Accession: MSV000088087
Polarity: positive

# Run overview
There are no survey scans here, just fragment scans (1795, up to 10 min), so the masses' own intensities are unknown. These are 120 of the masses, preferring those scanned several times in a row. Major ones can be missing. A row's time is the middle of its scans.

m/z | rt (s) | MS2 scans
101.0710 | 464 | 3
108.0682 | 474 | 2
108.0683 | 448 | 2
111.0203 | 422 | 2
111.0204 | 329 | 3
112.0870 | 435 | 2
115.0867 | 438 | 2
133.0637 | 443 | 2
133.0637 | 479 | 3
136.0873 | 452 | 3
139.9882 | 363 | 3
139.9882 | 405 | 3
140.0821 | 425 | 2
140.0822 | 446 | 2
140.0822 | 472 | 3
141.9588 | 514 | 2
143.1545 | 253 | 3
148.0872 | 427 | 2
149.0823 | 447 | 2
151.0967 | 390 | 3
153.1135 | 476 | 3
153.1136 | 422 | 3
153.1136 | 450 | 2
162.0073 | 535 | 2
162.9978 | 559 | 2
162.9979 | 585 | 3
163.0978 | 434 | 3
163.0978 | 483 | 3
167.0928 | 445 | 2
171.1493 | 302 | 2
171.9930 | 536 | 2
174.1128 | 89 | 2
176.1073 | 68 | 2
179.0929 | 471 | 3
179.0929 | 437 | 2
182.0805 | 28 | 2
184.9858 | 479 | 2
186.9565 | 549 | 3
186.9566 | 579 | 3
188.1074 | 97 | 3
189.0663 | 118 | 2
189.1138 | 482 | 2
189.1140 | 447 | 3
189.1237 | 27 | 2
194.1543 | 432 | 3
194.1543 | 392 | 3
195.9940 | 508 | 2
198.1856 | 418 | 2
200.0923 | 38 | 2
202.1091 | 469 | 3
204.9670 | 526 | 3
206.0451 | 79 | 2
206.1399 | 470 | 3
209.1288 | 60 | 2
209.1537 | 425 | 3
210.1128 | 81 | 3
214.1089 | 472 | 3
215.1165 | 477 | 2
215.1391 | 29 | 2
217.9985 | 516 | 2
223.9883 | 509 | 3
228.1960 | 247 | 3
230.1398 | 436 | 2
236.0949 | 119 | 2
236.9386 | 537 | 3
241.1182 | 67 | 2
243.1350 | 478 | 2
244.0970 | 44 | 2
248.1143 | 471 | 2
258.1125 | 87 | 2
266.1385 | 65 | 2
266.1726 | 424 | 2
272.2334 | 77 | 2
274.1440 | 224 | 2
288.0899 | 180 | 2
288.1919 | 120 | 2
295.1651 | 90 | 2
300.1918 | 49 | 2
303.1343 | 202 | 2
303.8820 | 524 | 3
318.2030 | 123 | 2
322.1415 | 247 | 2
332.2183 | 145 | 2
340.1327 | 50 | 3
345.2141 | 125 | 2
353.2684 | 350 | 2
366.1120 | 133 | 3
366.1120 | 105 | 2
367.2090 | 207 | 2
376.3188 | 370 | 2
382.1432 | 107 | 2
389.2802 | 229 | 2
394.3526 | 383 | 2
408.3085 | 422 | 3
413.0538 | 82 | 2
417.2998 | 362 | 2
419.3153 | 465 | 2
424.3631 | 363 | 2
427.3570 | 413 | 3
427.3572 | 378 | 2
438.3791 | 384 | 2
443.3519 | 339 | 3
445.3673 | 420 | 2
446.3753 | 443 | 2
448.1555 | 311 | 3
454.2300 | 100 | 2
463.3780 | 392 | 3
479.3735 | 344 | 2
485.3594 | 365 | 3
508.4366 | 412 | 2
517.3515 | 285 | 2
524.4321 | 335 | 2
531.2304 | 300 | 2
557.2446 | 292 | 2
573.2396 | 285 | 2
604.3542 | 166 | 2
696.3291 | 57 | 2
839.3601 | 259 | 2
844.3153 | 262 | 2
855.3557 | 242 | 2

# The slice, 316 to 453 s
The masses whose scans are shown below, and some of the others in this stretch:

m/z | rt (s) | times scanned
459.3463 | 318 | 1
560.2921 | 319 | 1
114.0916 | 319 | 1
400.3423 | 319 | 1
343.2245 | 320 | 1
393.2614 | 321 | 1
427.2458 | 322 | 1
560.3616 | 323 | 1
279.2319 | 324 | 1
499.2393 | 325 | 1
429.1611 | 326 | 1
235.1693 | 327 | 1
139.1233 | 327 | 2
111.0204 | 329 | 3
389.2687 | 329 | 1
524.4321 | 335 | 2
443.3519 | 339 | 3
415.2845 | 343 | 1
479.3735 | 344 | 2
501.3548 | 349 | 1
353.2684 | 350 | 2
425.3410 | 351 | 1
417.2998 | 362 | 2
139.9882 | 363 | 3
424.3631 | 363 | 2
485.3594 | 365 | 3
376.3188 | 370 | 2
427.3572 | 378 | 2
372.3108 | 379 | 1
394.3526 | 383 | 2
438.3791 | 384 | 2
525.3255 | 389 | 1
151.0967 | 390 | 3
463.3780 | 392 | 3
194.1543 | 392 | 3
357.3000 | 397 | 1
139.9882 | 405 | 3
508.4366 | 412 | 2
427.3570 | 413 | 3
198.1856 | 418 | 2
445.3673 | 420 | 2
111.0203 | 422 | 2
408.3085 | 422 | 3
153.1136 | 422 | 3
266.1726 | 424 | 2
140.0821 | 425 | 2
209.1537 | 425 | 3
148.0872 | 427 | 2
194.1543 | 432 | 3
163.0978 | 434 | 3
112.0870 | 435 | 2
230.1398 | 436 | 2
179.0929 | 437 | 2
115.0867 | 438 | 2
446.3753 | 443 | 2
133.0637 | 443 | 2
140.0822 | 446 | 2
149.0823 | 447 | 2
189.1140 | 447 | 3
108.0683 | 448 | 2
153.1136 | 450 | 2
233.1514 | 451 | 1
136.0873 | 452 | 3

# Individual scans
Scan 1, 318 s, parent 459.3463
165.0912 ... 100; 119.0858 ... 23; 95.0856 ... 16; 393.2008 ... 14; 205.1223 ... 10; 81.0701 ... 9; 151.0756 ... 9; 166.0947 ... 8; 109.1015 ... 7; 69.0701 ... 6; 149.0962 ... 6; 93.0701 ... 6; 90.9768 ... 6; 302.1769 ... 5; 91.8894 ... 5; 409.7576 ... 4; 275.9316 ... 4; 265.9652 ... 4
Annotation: Likely formula C29H46O4 ([M+H]+, ion C29H47O4+). Estimated probability 0.81. Class: Prenol lipids.
Peaks: 69.0701 C5H9+ | 81.0701 C6H9+ | 93.0701 C7H9+ | 95.0856 C7H11+ | 109.1015 C8H13+ | 119.0858 C9H11+ | 149.0962 C10H13O+ | 151.0756 C9H11O2+ | 165.0912 C10H13O2+ | 205.1223 C13H17O2+

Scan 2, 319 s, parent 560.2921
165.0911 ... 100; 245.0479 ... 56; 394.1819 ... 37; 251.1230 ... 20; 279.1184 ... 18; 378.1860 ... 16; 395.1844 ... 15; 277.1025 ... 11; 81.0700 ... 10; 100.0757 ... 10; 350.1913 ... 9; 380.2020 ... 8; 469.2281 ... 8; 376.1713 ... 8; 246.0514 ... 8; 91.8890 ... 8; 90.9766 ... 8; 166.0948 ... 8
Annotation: Fragments with one fitting formula: 165.0911 C10H13O2+, 100.0757 C5H10NO+, 81.0700 C6H9+. Formula: undetermined. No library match.

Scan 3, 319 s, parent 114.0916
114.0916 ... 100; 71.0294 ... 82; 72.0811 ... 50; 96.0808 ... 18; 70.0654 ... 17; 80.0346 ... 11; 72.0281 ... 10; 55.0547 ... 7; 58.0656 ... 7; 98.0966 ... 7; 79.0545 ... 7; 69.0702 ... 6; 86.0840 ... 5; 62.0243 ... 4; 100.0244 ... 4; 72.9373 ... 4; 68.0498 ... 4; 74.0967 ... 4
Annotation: Likely formula C6H11NO ([M+H]+, ion C6H12NO+).

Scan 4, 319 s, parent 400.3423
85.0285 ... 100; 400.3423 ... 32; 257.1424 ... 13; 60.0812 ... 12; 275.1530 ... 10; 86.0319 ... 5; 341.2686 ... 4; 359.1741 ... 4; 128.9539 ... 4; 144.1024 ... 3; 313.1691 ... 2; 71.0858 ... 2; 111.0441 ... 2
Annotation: Level 3: CAR 16:0 | C23H45NO4 | [M+H]+. Branching and the place of the chain on the backbone are not determined.
Peaks: 60.0812 C3H10N+ | 85.0285 C4H5O2+ | 341.2686 C20H37O4+ (loss of C3H9N) | 400.3423 C23H46NO4+ (precursor)

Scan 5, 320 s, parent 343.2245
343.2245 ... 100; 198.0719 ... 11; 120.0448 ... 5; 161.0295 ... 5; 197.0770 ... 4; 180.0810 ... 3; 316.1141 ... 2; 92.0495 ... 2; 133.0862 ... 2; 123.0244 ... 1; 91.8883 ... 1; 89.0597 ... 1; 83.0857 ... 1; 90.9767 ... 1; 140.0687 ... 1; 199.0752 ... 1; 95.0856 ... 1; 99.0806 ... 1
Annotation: Ion formula probably C20H32NaO3+. A better scan would help confirm this.

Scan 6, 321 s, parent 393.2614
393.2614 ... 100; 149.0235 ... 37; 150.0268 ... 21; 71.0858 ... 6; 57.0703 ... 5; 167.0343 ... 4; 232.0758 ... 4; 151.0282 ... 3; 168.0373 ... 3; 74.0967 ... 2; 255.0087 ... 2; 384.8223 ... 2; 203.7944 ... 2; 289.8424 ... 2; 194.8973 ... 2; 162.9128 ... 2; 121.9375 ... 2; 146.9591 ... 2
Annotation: Fragments with one fitting formula: 74.0967 C4H12N+, 71.0858 C5H11+, 57.0703 C4H9+. Formula: undetermined. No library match.

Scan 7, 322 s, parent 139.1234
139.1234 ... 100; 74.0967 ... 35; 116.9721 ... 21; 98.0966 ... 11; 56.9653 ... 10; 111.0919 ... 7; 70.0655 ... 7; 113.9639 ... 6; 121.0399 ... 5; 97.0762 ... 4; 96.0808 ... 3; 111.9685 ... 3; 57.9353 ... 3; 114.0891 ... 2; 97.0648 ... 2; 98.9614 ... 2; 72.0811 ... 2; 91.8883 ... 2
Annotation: Ion formula probably C8H15N2+. This spectrum alone may not be enough to confirm it. Estimated probability 0.73.
Peaks: 70.0655 C4H8N+ (loss of C4H7N) | 72.0811 C4H10N+ (loss of C4H5N) | 74.0967 C4H12N+ (loss of C4H3N) | 96.0808 C6H10N+ (loss of C2H5N) | 97.0762 C5H9N2+ (loss of C3H6) | 98.0966 C6H12N+ (loss of C2H3N) | 111.0919 C6H11N2+ (loss of C2H4) | 139.1234 C8H15N2+ (precursor)

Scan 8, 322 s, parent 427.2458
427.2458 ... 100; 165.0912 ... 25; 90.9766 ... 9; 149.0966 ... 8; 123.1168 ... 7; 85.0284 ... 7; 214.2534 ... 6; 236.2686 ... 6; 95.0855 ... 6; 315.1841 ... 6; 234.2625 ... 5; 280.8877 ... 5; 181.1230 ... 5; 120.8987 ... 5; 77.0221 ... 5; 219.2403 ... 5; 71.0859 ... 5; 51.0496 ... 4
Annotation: Likely formula C24H36O5 ([M+Na]+, ion C24H36NaO5+). A better scan would help confirm this. Estimated probability 0.93.
Peaks: 71.0859 C5H11+ | 85.0284 C4H5O2+ | 95.0855 C7H11+ | 123.1168 C9H15+ | 149.0966 C10H13O+ | 165.0912 C10H13O2+ | 181.1230 C11H17O2+ | 427.2458 C24H36NaO5+ (precursor)
Ranked candidates for C24H36O5 [M+Na]+: lovastatin, CCC(C)C(=O)OC1CC(C)C=C2C=CC(C)C(CCC3CC(O)CC(=O)O3)C21 (15%) | CCC(C)C(=O)OC1C2C(=CC(C)C1C1CC(O)CC(=O)O1)C=CC(C)C2CC (6%) | CCC(C)C(=O)OC1=CC2=CC(C)CCC2C(CCC2CC(O)CC(=O)O2)C1C (6%) | CCC(C)C(=O)OC1CCC2CC23C=CC(C)C(CCC2CC(O)CC(=O)O2)C13 (6%) | not listed (67%)

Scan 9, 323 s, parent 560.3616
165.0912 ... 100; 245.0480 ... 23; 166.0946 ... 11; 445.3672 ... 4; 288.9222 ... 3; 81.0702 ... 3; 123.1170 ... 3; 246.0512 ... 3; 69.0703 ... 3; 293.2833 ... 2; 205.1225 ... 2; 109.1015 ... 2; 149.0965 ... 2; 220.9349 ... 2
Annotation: Likely formula C29H50O7S ([M+NH4]+, ion C29H54NO7S+). Estimated probability 0.95. Class: Prenol lipids.
Peaks: 165.0912 C10H13O2+ | 245.0480 C10H13O5S+

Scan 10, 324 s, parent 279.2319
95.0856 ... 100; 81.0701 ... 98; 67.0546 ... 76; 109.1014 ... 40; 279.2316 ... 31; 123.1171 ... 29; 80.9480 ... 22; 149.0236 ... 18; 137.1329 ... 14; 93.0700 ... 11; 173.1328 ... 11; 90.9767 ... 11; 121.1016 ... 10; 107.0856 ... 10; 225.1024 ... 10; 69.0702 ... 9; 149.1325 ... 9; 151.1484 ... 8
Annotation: Tentatively the lipid FA 18:2;O (C18H32O3, [M+H-H2O]+). Estimated probability 0.54.
Peaks: 67.0546 C5H7+ | 69.0702 C5H9+ | 81.0701 C6H9+ (loss of C12H22O2) | 93.0700 C7H9+ (loss of C11H22O2) | 95.0856 C7H11+ (loss of C11H20O2) | 107.0856 C8H11+ (loss of C10H20O2) | 109.1014 C8H13+ (loss of C10H18O2) | 121.1016 C9H13+ (loss of C9H18O2) | 123.1171 C9H15+ (loss of C9H16O2) | 137.1329 C10H17+ (loss of C8H14O2) | 149.1325 C11H17+ (loss of C7H14O2) | 151.1484 C11H19+ (loss of C7H12O2) | 279.2316 C18H31O2+ (precursor)

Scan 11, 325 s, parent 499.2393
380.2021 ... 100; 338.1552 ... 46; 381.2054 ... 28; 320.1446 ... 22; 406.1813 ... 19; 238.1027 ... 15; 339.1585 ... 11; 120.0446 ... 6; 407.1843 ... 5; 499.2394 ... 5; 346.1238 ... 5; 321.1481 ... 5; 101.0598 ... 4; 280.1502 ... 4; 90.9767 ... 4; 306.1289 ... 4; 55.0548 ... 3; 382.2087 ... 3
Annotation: [M+H]+ of C31H31FN2O3, probably CC(C)c1c(C(=O)Nc2ccccc2)c(-c2ccccc2)c(-c2ccc(F)cc2)n1CCCCC(=O)O. Estimated probability 0.74. Class: Pyrroles.
Peaks: 120.0446 C7H6NO+ | 238.1027 C16H13FN+ | 346.1238 C22H17FNO2+ (loss of C9H15NO) | 499.2394 C31H32FN2O3+ (precursor)
Ranked candidates for C31H31FN2O3 [M+H]+: CC(C)c1c(C(=O)Nc2ccccc2)c(-c2ccccc2)c(-c2ccc(F)cc2)n1CCCCC(=O)O (74%) | not listed (26%)

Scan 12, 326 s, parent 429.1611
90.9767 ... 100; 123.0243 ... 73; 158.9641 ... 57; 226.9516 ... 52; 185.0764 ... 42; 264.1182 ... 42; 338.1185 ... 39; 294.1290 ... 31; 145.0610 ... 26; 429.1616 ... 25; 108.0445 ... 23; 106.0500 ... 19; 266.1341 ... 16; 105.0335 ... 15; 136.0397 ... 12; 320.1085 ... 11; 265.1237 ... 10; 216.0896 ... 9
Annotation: Fragments with one fitting formula: 145.0610 C5H9N2O3+, 108.0445 C6H6NO+, 106.0500 C3H8NO3+. Formula: undetermined. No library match.

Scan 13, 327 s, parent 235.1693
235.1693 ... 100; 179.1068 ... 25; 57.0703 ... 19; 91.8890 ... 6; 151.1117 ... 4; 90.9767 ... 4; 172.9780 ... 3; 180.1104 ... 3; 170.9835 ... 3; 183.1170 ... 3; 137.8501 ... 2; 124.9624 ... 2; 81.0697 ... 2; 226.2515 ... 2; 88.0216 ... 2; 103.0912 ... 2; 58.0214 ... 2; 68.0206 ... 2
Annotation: [M+H]+ of C15H22O2; a weak lead is 3,5-Ditert-butyl-4-hydroxybenzaldehyde, CC(C)(C)c1cc(C=O)cc(C(C)(C)C)c1O or something close to it. Estimated probability 0.55.
Peaks: 57.0703 C4H9+ (loss of C11H14O2) | 81.0697 C6H9+ (loss of C9H14O2) | 151.1117 C10H15O+ (loss of C5H8O) | 179.1068 C11H15O2+ (loss of C4H8) | 183.1170 C14H15+ | 235.1693 C15H23O2+ (precursor)
Ranked candidates for C15H22O2 [M+H]+: 3,5-Ditert-butyl-4-hydroxybenzaldehyde, CC(C)(C)c1cc(C=O)cc(C(C)(C)C)c1O (33%) | 3,5-Di-tert-butylsalicylaldehyde, CC(C)(C)c1cc(C=O)c(O)c(C(C)(C)C)c1 (6%) | not listed (61%)

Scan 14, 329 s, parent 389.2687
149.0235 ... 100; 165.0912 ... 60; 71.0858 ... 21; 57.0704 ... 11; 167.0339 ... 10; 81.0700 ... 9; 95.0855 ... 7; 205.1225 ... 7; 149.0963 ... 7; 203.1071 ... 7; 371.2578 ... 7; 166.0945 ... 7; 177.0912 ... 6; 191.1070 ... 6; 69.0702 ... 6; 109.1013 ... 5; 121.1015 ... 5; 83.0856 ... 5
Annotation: Ion formula C24H37O4+; adduct and structure open. Estimated probability 0.99.
Peaks: 57.0704 C4H9+ | 69.0702 C5H9+ | 71.0858 C5H11+ | 81.0700 C6H9+ | 83.0856 C6H11+ | 95.0855 C7H11+ | 109.1013 C8H13+ | 121.1015 C9H13+ | 149.0235 C8H5O3+ | 149.0963 C10H13O+ | 165.0912 C10H13O2+ | 167.0339 C8H7O4+ | 177.0912 C11H13O2+ | 191.1070 C12H15O2+ (loss of C12H22O2) | 203.1071 C13H15O2+ (loss of C11H22O2) | 205.1225 C13H17O2+ (loss of C11H20O2) | 371.2578 C24H35O3+ (loss of H2O)

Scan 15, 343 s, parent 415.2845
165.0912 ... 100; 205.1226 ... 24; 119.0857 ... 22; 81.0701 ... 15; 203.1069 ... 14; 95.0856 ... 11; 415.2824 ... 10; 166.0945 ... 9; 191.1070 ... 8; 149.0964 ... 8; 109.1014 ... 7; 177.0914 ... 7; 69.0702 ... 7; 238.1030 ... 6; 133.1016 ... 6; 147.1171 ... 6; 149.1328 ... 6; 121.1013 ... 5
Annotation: Ion formula C26H39O4+; adduct and structure open. Estimated probability 0.99.
Peaks: 69.0702 C5H9+ | 81.0701 C6H9+ | 95.0856 C7H11+ | 109.1014 C8H13+ | 119.0857 C9H11+ | 121.1013 C9H13+ | 133.1016 C10H13+ | 147.1171 C11H15+ | 149.0964 C10H13O+ | 149.1328 C11H17+ | 165.0912 C10H13O2+ | 177.0914 C11H13O2+ | 191.1070 C12H15O2+ | 203.1069 C13H15O2+ | 205.1226 C13H17O2+ | 415.2824 C26H39O4+ (precursor)

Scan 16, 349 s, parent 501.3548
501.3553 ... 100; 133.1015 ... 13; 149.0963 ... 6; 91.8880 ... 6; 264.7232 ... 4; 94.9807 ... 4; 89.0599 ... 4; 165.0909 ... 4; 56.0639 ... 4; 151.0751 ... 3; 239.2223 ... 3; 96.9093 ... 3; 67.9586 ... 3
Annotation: Likely formula C29H50O5 ([M+Na]+, ion C29H50NaO5+). Estimated probability 0.92. Class: Prenol lipids. This ion alone may not settle the call.
Peaks: 133.1015 C10H13+ | 149.0963 C10H13O+ | 151.0751 C9H11O2+ | 165.0909 C10H13O2+ | 501.3553 C29H50NaO5+ (precursor)

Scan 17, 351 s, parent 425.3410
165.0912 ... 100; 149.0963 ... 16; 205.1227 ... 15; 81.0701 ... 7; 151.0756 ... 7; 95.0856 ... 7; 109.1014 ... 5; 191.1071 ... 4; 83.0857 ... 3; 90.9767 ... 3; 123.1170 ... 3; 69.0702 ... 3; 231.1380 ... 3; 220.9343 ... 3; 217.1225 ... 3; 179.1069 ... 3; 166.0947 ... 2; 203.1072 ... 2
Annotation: Likely formula C29H44O2 ([M+H]+, ion C29H45O2+). Estimated probability 0.88. Class: Prenol lipids.
Peaks: 81.0701 C6H9+ | 95.0856 C7H11+ | 109.1014 C8H13+ | 149.0963 C10H13O+ | 151.0756 C9H11O2+ | 165.0912 C10H13O2+ | 205.1227 C13H17O2+
Ranked candidates for C29H44O2 [M+H]+: alpha-Tocotrienol, CC(C)=CCCC(C)=CCCC(C)=CCCC1(C)CCc2c(C)c(O)c(C)c(C)c2O1 (48%) | C=C(CCC=C(C)CCC=C(C)CCC=C(C)C)CCc1c(C)c(O)c(C)c(C)c1O (11%) | C=CC(=C(C)CCC=C(C)CCCC(C)C)C1(C)CCc2c(C)c(O)c(C)c(C)c2O1 (5%) | not listed (36%)

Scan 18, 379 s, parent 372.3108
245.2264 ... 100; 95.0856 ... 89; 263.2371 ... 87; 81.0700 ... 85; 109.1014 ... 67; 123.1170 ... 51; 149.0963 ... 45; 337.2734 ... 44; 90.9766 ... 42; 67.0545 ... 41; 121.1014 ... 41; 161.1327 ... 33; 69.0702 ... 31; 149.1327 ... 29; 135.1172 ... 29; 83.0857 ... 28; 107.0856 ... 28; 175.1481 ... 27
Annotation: Ion formula C21H42NO4+; adduct and structure open. Estimated probability 1.00.
Peaks: 67.0545 C5H7+ | 69.0702 C5H9+ | 81.0700 C6H9+ | 83.0857 C6H11+ | 95.0856 C7H11+ | 107.0856 C8H11+ | 109.1014 C8H13+ | 121.1014 C9H13+ | 123.1170 C9H15+ | 135.1172 C10H15+ | 149.0963 C10H13O+ | 149.1327 C11H17+ | 161.1327 C12H17+ | 175.1481 C13H19+ | 245.2264 C18H29+ | 263.2371 C18H31O+ | 337.2734 C21H37O3+ (loss of H2O + NH3)

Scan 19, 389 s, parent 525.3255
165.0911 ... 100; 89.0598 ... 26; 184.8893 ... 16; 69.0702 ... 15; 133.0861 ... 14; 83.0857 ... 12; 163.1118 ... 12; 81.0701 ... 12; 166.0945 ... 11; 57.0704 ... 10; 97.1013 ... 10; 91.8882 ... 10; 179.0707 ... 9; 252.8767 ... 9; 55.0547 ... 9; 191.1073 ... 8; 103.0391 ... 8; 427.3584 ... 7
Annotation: Fragments with one fitting formula: 165.0911 C10H13O2+, 163.1118 C11H15O+, 133.0861 C6H13O3+, 103.0391 C4H7O3+, 97.1013 C7H13+, 89.0598 C4H9O2+, 83.0857 C6H11+, 81.0701 C6H9+, 69.0702 C5H9+, 57.0704 C4H9+, 55.0547 C4H7+. Formula candidates: C29H49O6S+, score 0.11. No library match.

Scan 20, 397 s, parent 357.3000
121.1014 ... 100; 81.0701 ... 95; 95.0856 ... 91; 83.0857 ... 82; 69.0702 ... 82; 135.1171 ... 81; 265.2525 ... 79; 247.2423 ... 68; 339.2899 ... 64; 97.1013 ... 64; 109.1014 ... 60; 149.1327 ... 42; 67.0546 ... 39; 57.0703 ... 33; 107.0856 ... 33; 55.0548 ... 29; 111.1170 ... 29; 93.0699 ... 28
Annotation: Lipid MG 18:1 (C21H40O4, [M+H]+); chains and positions are not fixed. Estimated probability 0.97.
Peaks: 55.0548 C4H7+ | 57.0703 C4H9+ | 67.0546 C5H7+ | 69.0702 C5H9+ | 81.0701 C6H9+ | 83.0857 C6H11+ | 93.0699 C7H9+ | 95.0856 C7H11+ | 97.1013 C7H13+ | 107.0856 C8H11+ | 109.1014 C8H13+ | 111.1170 C8H15+ | 121.1014 C9H13+ | 135.1171 C10H15+ | 149.1327 C11H17+ | 247.2423 C18H31+ | 265.2525 C18H33O+ (loss of C3H8O3) | 339.2899 C21H39O3+ (loss of H2O)

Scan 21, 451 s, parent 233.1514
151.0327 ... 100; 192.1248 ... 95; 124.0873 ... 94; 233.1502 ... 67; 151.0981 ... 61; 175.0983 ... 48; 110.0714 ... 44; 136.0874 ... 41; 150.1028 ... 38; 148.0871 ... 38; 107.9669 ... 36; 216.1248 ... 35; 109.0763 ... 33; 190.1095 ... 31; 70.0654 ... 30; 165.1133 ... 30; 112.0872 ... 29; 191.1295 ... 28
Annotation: Ion formula probably C11H17N6+. This ion alone may not settle the call. Estimated probability 0.89.
Peaks: 70.0654 C4H8N+ (loss of C7H9N5) | 109.0763 C6H9N2+ (loss of C5H8N4) | 110.0714 C5H8N3+ (loss of C6H9N3) | 112.0872 C5H10N3+ (loss of C6H7N3) | 124.0873 C6H10N3+ (loss of C5H7N3) | 136.0874 C7H10N3+ (loss of C4H7N3) | 148.0871 C8H10N3+ (loss of C3H7N3) | 150.1028 C8H12N3+ (loss of C3H5N3) | 151.0981 C7H11N4+ (loss of C4H6N2) | 165.1133 C8H13N4+ (loss of C3H4N2) | 175.0983 C9H11N4+ (loss of C2H6N2) | 190.1095 C9H12N5+ (loss of C2H5N) | 191.1295 C10H15N4+ (loss of CH2N2) | 192.1248 C9H14N5+ (loss of C2H3N) | 216.1248 C11H14N5+ (loss of NH3) | 233.1502 C11H17N6+ (precursor)

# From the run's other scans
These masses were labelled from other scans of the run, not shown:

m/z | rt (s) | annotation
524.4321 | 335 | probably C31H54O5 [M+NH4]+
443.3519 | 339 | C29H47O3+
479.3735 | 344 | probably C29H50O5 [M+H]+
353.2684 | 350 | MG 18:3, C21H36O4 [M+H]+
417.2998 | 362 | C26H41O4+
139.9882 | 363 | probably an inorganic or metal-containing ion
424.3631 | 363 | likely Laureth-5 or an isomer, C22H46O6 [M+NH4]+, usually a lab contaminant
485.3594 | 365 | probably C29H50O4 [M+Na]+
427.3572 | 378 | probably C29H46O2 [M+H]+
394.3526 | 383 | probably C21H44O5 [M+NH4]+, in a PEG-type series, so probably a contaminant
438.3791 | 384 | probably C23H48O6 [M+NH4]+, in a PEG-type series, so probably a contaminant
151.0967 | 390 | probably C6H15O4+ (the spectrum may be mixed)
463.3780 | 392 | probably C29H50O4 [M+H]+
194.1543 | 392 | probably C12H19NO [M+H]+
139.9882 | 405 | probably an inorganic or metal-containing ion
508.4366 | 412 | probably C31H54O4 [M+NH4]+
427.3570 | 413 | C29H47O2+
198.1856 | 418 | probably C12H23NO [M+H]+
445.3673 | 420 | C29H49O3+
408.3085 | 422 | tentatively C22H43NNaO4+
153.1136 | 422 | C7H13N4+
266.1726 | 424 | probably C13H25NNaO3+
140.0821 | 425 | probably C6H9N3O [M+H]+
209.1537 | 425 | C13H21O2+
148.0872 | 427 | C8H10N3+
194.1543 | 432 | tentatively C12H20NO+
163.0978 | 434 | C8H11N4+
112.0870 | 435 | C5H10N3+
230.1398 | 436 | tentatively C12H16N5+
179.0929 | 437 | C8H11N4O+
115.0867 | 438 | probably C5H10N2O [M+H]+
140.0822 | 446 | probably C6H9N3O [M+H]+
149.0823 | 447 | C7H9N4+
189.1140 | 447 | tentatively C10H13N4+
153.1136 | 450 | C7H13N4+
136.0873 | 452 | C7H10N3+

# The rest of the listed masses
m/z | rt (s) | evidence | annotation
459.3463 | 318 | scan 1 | probably C29H46O4 [M+H]+
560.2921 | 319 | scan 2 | no label
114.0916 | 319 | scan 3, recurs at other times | probably C6H11NO [M+H]+ (perhaps background, or a peak's tail)
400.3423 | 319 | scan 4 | CAR 16:0, C23H45NO4 [M+H]+
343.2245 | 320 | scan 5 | tentatively C20H32NaO3+
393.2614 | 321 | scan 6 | no label
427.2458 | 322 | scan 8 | probably C24H36O5 [M+Na]+
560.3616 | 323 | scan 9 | probably C29H50O7S [M+NH4]+
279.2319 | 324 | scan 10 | tentatively FA 18:2;O, C18H32O3 [M+H-H2O]+
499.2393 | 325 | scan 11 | likely CC(C)c1c(C(=O)Nc2ccccc2)c(-c2ccccc2)c(-c2ccc(F)cc2)n1CCCCC(=O)O, C31H31FN2O3 [M+H]+
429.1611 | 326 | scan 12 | no label
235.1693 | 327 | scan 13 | tentatively 3,5-Ditert-butyl-4-hydroxybenzaldehyde or an isomer, C15H22O2 [M+H]+, usually a lab contaminant
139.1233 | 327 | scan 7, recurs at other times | tentatively C8H15N2+ (perhaps background, or a peak's tail)
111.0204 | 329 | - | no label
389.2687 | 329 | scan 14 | C24H37O4+
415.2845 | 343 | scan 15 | C26H39O4+
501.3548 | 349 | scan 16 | probably C29H50O5 [M+Na]+
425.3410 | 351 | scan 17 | probably C29H44O2 [M+H]+
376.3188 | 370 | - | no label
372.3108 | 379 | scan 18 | C21H42NO4+
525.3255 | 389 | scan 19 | no label
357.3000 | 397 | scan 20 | MG 18:1, C21H40O4 [M+H]+
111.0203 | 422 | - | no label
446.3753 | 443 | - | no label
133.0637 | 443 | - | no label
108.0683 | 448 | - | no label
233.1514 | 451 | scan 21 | tentatively C11H17N6+